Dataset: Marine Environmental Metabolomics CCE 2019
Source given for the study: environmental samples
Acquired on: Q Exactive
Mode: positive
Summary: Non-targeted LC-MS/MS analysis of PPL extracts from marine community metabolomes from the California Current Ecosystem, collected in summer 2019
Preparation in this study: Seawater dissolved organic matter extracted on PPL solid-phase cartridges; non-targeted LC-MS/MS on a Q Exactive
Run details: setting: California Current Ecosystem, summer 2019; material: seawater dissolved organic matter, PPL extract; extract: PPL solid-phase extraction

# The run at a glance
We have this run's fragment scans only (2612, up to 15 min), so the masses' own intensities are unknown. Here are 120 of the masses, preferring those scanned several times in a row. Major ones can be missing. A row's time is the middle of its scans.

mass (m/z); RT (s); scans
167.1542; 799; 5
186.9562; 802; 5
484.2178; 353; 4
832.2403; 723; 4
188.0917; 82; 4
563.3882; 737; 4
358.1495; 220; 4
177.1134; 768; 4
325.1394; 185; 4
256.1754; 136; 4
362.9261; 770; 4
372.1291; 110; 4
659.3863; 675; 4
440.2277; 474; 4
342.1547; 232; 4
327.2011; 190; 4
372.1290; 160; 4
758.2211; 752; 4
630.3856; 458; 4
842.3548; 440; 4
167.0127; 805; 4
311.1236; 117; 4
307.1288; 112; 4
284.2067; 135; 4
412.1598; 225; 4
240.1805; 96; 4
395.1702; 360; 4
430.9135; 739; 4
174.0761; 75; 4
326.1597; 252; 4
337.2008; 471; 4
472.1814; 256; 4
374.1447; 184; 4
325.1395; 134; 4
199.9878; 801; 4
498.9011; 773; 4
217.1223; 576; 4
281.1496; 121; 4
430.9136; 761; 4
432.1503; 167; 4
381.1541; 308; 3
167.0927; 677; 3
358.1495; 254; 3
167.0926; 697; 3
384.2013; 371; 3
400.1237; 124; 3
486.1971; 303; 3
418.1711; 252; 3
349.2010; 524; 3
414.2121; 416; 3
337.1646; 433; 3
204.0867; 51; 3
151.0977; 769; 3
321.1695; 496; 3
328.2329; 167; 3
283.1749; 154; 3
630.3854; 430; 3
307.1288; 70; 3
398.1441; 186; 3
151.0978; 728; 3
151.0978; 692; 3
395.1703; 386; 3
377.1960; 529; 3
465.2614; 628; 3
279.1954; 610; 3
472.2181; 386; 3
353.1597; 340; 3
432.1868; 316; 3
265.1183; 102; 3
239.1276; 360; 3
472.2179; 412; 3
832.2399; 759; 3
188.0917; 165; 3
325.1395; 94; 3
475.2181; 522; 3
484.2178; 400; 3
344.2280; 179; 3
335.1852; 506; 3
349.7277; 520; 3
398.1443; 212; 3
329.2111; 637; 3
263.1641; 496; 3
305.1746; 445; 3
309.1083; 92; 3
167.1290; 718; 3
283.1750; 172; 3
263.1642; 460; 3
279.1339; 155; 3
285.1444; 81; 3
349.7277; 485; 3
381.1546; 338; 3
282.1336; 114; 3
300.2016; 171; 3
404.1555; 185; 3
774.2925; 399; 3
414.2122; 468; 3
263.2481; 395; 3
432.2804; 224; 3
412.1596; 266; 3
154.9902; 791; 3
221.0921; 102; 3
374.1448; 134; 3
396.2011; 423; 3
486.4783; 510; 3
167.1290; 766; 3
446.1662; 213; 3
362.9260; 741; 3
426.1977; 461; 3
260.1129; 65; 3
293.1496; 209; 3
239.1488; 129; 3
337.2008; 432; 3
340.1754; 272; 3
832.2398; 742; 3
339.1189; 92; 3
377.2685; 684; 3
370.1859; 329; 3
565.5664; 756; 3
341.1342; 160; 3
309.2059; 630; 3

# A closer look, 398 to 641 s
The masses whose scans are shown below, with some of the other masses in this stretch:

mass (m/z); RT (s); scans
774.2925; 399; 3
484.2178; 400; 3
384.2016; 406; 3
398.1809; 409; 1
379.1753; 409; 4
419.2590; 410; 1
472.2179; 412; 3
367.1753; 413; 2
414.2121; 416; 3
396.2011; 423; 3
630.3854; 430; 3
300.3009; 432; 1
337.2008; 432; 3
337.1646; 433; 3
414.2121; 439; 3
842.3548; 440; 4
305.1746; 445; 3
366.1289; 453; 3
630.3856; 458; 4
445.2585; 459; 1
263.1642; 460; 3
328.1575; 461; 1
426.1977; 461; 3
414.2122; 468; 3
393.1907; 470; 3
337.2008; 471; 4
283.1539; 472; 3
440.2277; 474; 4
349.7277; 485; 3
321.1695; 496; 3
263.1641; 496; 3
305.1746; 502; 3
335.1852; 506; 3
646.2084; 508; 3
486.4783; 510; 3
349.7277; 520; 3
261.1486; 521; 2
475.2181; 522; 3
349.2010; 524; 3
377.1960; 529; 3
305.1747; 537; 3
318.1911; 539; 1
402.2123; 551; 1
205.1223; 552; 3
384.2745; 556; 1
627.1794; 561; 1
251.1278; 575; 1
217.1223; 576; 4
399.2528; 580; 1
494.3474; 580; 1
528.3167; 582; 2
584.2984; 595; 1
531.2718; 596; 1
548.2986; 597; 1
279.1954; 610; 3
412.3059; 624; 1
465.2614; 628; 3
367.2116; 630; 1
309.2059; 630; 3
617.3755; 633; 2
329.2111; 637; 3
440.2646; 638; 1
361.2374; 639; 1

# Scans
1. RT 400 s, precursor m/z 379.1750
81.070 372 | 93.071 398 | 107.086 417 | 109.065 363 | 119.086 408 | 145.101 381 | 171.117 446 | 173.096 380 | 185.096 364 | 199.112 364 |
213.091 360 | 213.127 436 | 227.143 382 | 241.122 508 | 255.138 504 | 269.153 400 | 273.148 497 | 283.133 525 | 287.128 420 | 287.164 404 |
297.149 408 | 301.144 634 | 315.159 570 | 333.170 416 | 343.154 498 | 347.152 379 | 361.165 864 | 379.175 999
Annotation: Likely formula C20H26O7 ([M+H]+, ion C20H27O7+).
Peaks: 81.070 C6H9+; 93.071 C7H9+; 107.086 C8H11+; 109.065 C7H9O+; 119.086 C9H11+; 171.117 C13H15+; 173.096 C12H13O+; 185.096 C13H13O+; 199.112 C14H15O+; 213.091 C14H13O2+; 213.127 C15H17O+; 227.143 C16H19O+; 241.122 C16H17O2+; 255.138 C17H19O2+; 273.148 C17H21O3+; 287.128 C17H19O4+ (C3H8O3 lost); 287.164 C18H23O3+ (C2H4O4 lost); 297.149 C19H21O3+; 301.144 C18H21O4+ (C2H6O3 lost); 333.170 C19H25O5+ (CH2O2 lost); 361.165 C20H25O6+ (H2O lost); 379.175 C20H27O7+ (precursor)

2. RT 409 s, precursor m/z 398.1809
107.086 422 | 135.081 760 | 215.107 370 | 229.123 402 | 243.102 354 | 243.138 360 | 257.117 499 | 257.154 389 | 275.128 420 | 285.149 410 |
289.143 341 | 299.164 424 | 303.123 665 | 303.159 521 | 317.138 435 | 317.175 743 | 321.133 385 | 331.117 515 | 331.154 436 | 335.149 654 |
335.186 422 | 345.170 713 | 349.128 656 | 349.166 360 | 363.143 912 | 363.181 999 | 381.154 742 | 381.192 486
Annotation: Composition C19H28NO8+; not identified further.

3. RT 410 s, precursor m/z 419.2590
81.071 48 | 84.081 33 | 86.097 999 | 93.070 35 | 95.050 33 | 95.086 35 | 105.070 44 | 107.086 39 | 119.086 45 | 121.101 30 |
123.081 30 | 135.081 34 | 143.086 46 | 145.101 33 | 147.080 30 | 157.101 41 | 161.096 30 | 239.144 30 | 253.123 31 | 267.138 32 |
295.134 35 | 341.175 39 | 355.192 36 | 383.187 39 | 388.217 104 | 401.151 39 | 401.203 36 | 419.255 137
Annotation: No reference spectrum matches. No confident formula. Losses from the precursor: CH5N to 388.217. Fragments with one fitting formula: 86.097 C5H12N+.

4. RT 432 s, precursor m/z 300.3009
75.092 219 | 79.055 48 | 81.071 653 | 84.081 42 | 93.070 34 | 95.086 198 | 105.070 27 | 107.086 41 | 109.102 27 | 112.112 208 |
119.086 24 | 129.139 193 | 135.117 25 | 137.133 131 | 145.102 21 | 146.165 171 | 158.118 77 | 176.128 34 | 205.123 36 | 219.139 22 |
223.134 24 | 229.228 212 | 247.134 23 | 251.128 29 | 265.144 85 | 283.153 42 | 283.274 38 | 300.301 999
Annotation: Likely formula C17H37N3O ([M+H]+, ion C17H38N3O+).
Peaks: 75.092 C3H11N2+; 79.055 C6H7+; 81.071 C6H9+; 84.081 C5H10N+; 93.070 C7H9+; 95.086 C7H11+; 105.070 C8H9+; 107.086 C8H11+; 109.102 C8H13+; 112.112 C7H14N+; 129.139 C7H17N2+; 137.133 C10H17+; 146.165 C7H20N3+; 229.228 C13H29N2O+ (C4H9N lost); 300.301 C17H38N3O+ (precursor)

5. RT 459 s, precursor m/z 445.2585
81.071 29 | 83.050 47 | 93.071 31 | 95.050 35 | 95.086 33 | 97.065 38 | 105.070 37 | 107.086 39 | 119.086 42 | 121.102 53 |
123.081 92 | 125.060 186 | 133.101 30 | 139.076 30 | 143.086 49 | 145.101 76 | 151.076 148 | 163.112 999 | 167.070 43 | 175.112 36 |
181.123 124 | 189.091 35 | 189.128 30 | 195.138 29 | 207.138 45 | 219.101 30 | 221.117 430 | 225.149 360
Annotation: Best ion formula, uncertain: C26H37O6+.
Peaks: 83.050 C5H7O+; 119.086 C9H11+; 121.102 C9H13+; 123.081 C8H11O+; 125.060 C7H9O2+; 143.086 C11H11+; 151.076 C9H11O2+; 163.112 C11H15O+; 167.070 C9H11O3+; 181.123 C11H17O2+; 207.138 C13H19O2+; 221.117 C13H17O3+; 225.149 C13H21O3+

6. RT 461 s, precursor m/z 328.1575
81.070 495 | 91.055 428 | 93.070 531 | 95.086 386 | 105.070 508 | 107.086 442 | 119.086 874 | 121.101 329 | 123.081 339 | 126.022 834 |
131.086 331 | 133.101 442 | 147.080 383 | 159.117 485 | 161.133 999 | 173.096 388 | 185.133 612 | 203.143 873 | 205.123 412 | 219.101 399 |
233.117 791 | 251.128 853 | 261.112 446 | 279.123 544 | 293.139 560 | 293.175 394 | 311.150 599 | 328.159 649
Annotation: Composition C16H26NO4S+; not identified further.
Peaks: 81.070 C6H9+; 91.055 C7H7+; 93.070 C7H9+; 95.086 C7H11+; 105.070 C8H9+; 107.086 C8H11+; 119.086 C9H11+; 121.101 C9H13+; 123.081 C8H11O+; 126.022 C2H8NO3S+; 131.086 C10H11+; 147.080 C10H11O+; 159.117 C12H15+; 161.133 C12H17+; 173.096 C12H13O+; 185.133 C14H17+; 203.143 C14H19O+; 205.123 C13H17O2+; 233.117 C14H17O3+; 251.128 C14H19O4+ (C2H7NS lost); 328.159 C16H26NO4S+ (precursor)

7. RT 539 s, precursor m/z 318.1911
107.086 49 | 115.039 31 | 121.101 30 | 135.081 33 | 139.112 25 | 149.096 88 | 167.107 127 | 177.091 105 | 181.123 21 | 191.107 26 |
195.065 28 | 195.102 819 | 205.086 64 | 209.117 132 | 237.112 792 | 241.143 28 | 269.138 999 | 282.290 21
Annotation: Likely formula C15H24O6 ([M+NH4]+, ion C15H28NO6+).
Peaks: 107.086 C8H11+; 149.096 C10H13O+; 167.107 C10H15O2+; 205.086 C12H13O3+; 209.117 C12H17O3+; 237.112 C13H17O4+; 269.138 C14H21O5+

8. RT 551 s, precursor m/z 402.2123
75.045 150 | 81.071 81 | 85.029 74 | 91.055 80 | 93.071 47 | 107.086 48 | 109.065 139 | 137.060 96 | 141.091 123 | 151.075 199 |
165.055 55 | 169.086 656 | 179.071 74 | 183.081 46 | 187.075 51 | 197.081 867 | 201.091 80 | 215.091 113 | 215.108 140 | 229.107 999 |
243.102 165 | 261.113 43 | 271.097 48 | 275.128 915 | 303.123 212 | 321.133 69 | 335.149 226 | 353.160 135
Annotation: Likely formula C19H28O8 ([M+NH4]+, ion C19H32NO8+).
Peaks: 75.045 C3H7O2+; 81.071 C6H9+; 85.029 C4H5O2+; 91.055 C7H7+; 93.071 C7H9+; 107.086 C8H11+; 109.065 C7H9O+; 137.060 C8H9O2+; 141.091 C8H13O2+; 151.075 C9H11O2+; 165.055 C9H9O3+; 169.086 C9H13O3+; 179.071 C10H11O3+; 183.081 C13H11O+; 187.075 C12H11O2+; 197.081 C10H13O4+; 201.091 C13H13O2+; 215.091 C10H15O5+; 215.108 C14H15O2+; 229.107 C11H17O5+; 271.097 C16H15O4+; 275.128 C16H19O4+; 303.123 C17H19O5+; 321.133 C17H21O6+; 335.149 C18H23O6+; 353.160 C18H25O7+

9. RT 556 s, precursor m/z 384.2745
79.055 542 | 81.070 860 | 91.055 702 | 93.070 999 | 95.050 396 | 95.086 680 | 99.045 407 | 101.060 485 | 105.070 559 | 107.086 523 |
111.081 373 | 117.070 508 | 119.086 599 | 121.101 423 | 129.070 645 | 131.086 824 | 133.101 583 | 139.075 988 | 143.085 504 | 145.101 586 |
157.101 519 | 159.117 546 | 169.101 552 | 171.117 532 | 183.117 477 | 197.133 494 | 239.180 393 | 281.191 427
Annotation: Likely formula C21H34O5 ([M+NH4]+, ion C21H38NO5+).
Peaks: 79.055 C6H7+; 81.070 C6H9+; 91.055 C7H7+; 93.070 C7H9+; 95.050 C6H7O+; 95.086 C7H11+; 99.045 C5H7O2+; 101.060 C5H9O2+; 105.070 C8H9+; 107.086 C8H11+; 111.081 C7H11O+; 117.070 C9H9+; 119.086 C9H11+; 121.101 C9H13+; 129.070 C10H9+; 131.086 C10H11+; 139.075 C8H11O2+; 143.085 C11H11+; 157.101 C12H13+; 159.117 C12H15+; 169.101 C13H13+; 171.117 C13H15+; 183.117 C14H15+; 197.133 C15H17+; 239.180 C18H23+; 281.191 C20H25O+

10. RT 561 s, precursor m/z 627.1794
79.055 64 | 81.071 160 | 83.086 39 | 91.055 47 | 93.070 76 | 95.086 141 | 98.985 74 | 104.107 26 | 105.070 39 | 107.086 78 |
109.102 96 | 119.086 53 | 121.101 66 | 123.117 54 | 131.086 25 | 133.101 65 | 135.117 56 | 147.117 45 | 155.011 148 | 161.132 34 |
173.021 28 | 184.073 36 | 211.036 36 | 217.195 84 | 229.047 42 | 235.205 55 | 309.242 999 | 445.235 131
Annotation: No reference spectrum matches. No confident formula. Fragments with one fitting formula: 135.117 C10H15+, 123.117 C9H15+, 121.101 C9H13+, 119.086 C9H11+, 109.102 C8H13+, 107.086 C8H11+, 95.086 C7H11+, 93.070 C7H9+, 81.071 C6H9+, 79.055 C6H7+.

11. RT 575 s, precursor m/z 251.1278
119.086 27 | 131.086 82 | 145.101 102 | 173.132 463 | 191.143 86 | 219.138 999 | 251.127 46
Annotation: Composition C14H19O4+; not identified further.

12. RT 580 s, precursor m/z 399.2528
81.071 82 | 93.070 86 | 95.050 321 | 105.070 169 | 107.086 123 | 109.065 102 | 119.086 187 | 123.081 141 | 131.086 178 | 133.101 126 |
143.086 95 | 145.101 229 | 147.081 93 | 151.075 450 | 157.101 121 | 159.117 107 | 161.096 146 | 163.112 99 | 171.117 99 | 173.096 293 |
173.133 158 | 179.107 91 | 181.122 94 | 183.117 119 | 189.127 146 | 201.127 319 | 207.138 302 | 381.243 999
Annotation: Composition C25H35O4+; not identified further.
Peaks: 81.071 C6H9+; 93.070 C7H9+; 95.050 C6H7O+; 105.070 C8H9+; 107.086 C8H11+; 109.065 C7H9O+; 119.086 C9H11+; 123.081 C8H11O+; 131.086 C10H11+; 143.086 C11H11+; 147.081 C10H11O+; 151.075 C9H11O2+; 157.101 C12H13+; 159.117 C12H15+; 161.096 C11H13O+; 163.112 C11H15O+; 171.117 C13H15+; 173.096 C12H13O+; 173.133 C13H17+; 179.107 C11H15O2+; 181.122 C11H17O2+; 183.117 C14H15+; 189.127 C13H17O+; 201.127 C14H17O+; 207.138 C13H19O2+; 381.243 C25H33O3+ (H2O lost)

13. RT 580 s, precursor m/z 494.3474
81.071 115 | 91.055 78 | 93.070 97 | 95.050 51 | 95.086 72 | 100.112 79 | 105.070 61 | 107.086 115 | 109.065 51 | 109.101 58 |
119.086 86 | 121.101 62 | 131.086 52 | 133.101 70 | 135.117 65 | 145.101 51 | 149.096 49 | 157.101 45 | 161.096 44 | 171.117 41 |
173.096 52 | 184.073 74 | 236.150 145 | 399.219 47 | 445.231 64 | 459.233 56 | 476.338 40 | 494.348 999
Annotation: lyso-DGTS or lyso-DGTA betaine lipid; LDGTS 18:4; C28H47NO6; [M+H]+. The chain is known only by its carbons and double bonds.
Peaks: 81.071 C6H9+; 91.055 C7H7+; 93.070 C7H9+; 95.050 C6H7O+; 95.086 C7H11+; 100.112 C6H14N+; 105.070 C8H9+; 107.086 C8H11+; 109.065 C7H9O+; 109.101 C8H13+; 119.086 C9H11+; 121.101 C9H13+; 131.086 C10H11+; 135.117 C10H15+; 149.096 C10H13O+; 157.101 C12H13+; 161.096 C11H13O+; 171.117 C13H15+; 173.096 C12H13O+; 236.150 C10H22NO5+; 476.338 C28H46NO5+ (H2O lost); 494.348 C28H48NO6+ (precursor)

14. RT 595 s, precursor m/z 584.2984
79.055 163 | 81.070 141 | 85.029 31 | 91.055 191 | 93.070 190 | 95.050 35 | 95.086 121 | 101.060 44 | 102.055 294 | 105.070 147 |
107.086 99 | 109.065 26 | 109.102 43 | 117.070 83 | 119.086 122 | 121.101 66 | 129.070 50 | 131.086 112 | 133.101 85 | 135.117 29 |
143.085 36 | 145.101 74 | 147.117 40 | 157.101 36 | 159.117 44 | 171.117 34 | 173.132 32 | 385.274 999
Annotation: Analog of LPS 22:6; mass difference +14.0157, +CH2. Formula C29H46NO9P, [M+H]+. Treat the relationship as a lead only.
Peaks: 91.055 C7H7+; 93.070 C7H9+; 95.086 C7H11+; 105.070 C8H9+; 107.086 C8H11+; 109.102 C8H13+; 117.070 C9H9+; 119.086 C9H11+; 121.101 C9H13+; 129.070 C10H9+; 131.086 C10H11+; 135.117 C10H15+; 143.085 C11H11+; 147.117 C11H15+; 157.101 C12H13+; 159.117 C12H15+; 171.117 C13H15+; 173.132 C13H17+; 385.274 C25H37O3+

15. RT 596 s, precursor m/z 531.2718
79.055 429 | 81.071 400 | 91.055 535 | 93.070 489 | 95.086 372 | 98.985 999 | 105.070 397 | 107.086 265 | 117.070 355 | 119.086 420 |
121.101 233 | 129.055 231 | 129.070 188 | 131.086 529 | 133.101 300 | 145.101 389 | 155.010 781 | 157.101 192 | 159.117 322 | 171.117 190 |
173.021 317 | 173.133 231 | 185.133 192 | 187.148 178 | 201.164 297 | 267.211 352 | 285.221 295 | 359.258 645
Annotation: A weak lead: LPG 20:5, C26H43O9P, [M+H]+.
Peaks: 79.055 C6H7+; 81.071 C6H9+; 91.055 C7H7+; 93.070 C7H9+; 95.086 C7H11+; 98.985 H4O4P+; 105.070 C8H9+; 107.086 C8H11+; 117.070 C9H9+; 119.086 C9H11+; 121.101 C9H13+; 129.055 C6H9O3+; 129.070 C10H9+; 131.086 C10H11+; 155.010 C3H8O5P+; 157.101 C12H13+; 159.117 C12H15+; 171.117 C13H15+; 173.021 C3H10O6P+; 173.133 C13H17+; 185.133 C14H17+; 187.148 C14H19+; 201.164 C15H21+; 267.211 C20H27+

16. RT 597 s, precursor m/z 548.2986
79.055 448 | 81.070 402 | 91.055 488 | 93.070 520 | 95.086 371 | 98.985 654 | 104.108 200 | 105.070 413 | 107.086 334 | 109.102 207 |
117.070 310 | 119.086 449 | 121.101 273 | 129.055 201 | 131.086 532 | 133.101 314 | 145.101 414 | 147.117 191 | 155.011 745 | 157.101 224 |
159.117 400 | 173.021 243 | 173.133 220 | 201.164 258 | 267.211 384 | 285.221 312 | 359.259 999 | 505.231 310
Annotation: Comes out with scan 15, and together they fit one molecule, C26H43O9P, as [M+H]+ there and [M+NH4]+ here. That would make the ion C26H47NO9P+.
Peaks: 79.055 C6H7+; 81.070 C6H9+; 91.055 C7H7+; 93.070 C7H9+; 95.086 C7H11+; 98.985 H4O4P+; 105.070 C8H9+; 107.086 C8H11+; 109.102 C8H13+; 117.070 C9H9+; 119.086 C9H11+; 121.101 C9H13+; 129.055 C6H9O3+; 131.086 C10H11+; 147.117 C11H15+; 155.011 C3H8O5P+; 157.101 C12H13+; 159.117 C12H15+; 173.021 C3H10O6P+; 173.133 C13H17+; 201.164 C15H21+; 267.211 C20H27+; 285.221 C20H29O+; 359.259 C23H35O3+

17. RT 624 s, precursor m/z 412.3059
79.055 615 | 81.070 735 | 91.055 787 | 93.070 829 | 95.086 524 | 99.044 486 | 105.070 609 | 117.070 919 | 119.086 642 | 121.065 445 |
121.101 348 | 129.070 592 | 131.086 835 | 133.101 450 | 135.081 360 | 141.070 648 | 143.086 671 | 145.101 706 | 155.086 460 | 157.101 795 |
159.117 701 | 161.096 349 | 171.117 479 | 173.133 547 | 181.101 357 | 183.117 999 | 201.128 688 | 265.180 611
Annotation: Likely formula C23H38O5 ([M+NH4]+, ion C23H42NO5+).
Peaks: 79.055 C6H7+; 81.070 C6H9+; 91.055 C7H7+; 93.070 C7H9+; 95.086 C7H11+; 99.044 C5H7O2+; 105.070 C8H9+; 117.070 C9H9+; 119.086 C9H11+; 121.065 C8H9O+; 121.101 C9H13+; 129.070 C10H9+; 131.086 C10H11+; 135.081 C9H11O+; 141.070 C11H9+; 143.086 C11H11+; 155.086 C12H11+; 157.101 C12H13+; 159.117 C12H15+; 161.096 C11H13O+; 171.117 C13H15+; 173.133 C13H17+; 181.101 C14H13+; 183.117 C14H15+; 201.128 C14H17O+; 265.180 C16H25O3+

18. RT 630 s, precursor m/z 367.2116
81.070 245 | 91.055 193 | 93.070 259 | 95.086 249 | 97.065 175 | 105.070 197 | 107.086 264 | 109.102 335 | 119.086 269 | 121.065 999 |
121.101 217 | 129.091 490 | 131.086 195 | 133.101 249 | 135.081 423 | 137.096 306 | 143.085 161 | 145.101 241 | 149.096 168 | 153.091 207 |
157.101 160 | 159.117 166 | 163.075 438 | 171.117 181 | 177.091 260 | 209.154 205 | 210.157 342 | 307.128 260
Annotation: Likely formula C20H30O6 ([M+H]+, ion C20H31O6+).
Peaks: 81.070 C6H9+; 91.055 C7H7+; 93.070 C7H9+; 95.086 C7H11+; 97.065 C6H9O+; 105.070 C8H9+; 107.086 C8H11+; 109.102 C8H13+; 119.086 C9H11+; 121.065 C8H9O+; 121.101 C9H13+; 129.091 C7H13O2+; 131.086 C10H11+; 135.081 C9H11O+; 137.096 C9H13O+; 143.085 C11H11+; 149.096 C10H13O+; 153.091 C9H13O2+; 157.101 C12H13+; 159.117 C12H15+; 163.075 C10H11O2+; 171.117 C13H15+; 177.091 C11H13O2+; 209.154 C13H21O2+

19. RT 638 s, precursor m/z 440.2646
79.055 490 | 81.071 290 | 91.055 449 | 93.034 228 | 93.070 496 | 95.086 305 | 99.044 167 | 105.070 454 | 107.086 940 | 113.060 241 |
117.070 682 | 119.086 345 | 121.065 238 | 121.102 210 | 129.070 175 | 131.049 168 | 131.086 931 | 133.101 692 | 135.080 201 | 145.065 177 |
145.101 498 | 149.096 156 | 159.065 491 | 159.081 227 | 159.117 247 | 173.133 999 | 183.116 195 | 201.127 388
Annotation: Likely formula C23H34O7 ([M+NH4]+, ion C23H38NO7+).
Peaks: 79.055 C6H7+; 81.071 C6H9+; 91.055 C7H7+; 93.034 C6H5O+; 93.070 C7H9+; 95.086 C7H11+; 99.044 C5H7O2+; 105.070 C8H9+; 107.086 C8H11+; 113.060 C6H9O2+; 117.070 C9H9+; 119.086 C9H11+; 121.065 C8H9O+; 121.102 C9H13+; 129.070 C10H9+; 131.049 C9H7O+; 131.086 C10H11+; 135.080 C9H11O+; 145.065 C10H9O+; 149.096 C10H13O+; 159.065 C7H11O4+; 159.081 C11H11O+; 159.117 C12H15+; 173.133 C13H17+; 183.116 C14H15+; 201.127 C14H17O+

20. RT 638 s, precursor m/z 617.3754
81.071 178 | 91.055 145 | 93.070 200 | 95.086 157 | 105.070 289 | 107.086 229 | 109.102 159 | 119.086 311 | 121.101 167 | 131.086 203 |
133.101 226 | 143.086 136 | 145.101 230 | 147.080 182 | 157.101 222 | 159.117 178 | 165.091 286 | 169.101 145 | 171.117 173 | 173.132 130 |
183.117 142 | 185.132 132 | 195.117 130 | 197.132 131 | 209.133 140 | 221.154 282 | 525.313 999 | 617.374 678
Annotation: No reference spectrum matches. No confident formula. Fragments with one fitting formula: 169.101 C13H13+, 159.117 C12H15+, 157.101 C12H13+, 143.086 C11H11+, 131.086 C10H11+, 121.101 C9H13+, 119.086 C9H11+, 109.102 C8H13+, 107.086 C8H11+, 105.070 C8H9+, 95.086 C7H11+, 93.070 C7H9+, 91.055 C7H7+.

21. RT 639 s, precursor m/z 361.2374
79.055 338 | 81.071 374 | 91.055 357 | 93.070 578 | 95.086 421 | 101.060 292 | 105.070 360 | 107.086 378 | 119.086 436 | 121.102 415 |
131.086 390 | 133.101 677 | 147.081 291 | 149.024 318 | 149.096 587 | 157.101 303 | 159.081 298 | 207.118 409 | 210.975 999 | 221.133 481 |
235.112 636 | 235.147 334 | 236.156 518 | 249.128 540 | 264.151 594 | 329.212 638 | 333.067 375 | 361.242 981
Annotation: Composition C22H33O4+; not identified further.
Peaks: 79.055 C6H7+; 81.071 C6H9+; 91.055 C7H7+; 93.070 C7H9+; 95.086 C7H11+; 101.060 C5H9O2+; 105.070 C8H9+; 107.086 C8H11+; 119.086 C9H11+; 121.102 C9H13+; 131.086 C10H11+; 147.081 C10H11O+; 149.024 C8H5O3+; 149.096 C10H13O+; 157.101 C12H13+; 159.081 C11H11O+; 264.151 C19H20O+•; 329.212 C21H29O3+ (CH4O lost); 361.242 C22H33O4+ (precursor)

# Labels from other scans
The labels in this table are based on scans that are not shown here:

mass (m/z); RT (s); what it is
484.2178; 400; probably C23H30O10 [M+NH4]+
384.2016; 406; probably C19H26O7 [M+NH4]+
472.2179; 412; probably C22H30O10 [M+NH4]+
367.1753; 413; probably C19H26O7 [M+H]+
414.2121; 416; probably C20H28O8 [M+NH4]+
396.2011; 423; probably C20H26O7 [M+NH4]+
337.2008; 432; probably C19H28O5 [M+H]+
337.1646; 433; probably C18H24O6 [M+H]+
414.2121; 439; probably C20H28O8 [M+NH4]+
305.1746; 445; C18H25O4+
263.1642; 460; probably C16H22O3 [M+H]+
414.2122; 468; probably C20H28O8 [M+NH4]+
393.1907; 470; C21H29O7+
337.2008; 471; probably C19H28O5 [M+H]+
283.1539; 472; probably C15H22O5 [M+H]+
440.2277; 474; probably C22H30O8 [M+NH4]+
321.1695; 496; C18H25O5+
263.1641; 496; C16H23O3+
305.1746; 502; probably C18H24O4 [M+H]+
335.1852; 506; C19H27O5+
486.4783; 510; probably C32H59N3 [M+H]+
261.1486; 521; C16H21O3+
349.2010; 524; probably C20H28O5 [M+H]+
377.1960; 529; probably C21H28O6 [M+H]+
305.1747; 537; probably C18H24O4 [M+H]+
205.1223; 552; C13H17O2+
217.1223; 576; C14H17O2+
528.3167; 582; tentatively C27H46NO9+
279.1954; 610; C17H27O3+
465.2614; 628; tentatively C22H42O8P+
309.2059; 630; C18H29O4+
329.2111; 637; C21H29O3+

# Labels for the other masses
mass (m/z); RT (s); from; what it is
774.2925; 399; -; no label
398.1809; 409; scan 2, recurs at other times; probably C19H28NO8+ (perhaps background, or a peak's tail)
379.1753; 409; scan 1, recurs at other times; probably C20H26O7 [M+H]+ (perhaps background, or a peak's tail)
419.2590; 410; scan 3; no label
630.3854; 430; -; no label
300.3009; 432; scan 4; probably C17H37N3O [M+H]+
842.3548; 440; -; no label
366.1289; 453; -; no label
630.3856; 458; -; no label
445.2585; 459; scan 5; tentatively C26H37O6+
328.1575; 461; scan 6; C16H26NO4S+
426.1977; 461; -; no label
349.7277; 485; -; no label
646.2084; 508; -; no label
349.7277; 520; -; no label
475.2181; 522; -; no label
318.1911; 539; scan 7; probably C15H24O6 [M+NH4]+
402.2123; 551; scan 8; probably C19H28O8 [M+NH4]+
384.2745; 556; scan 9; probably C21H34O5 [M+NH4]+
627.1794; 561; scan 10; no label
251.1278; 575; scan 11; probably C14H19O4+
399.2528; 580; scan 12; C25H35O4+
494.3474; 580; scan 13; LDGTS 18:4, C28H47NO6 [M+H]+
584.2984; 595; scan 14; probably C29H46NO9P [M+H]+
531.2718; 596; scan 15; tentatively LPG 20:5, C26H43O9P [M+H]+
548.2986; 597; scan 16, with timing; probably [M+NH4]+ of the molecule that gives 531.2718 (tentatively LPG 20:5)
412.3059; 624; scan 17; probably C23H38O5 [M+NH4]+
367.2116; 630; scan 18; probably C20H30O6 [M+H]+
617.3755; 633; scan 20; no label
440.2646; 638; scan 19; probably C23H34O7 [M+NH4]+
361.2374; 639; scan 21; C22H33O4+

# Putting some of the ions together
- At 596 s, 2 masses probably come from one molecule, tentatively LPG 20:5 (C26H43O9P): 531.2718 [M+H]+ and 548.2986 [M+NH4]+.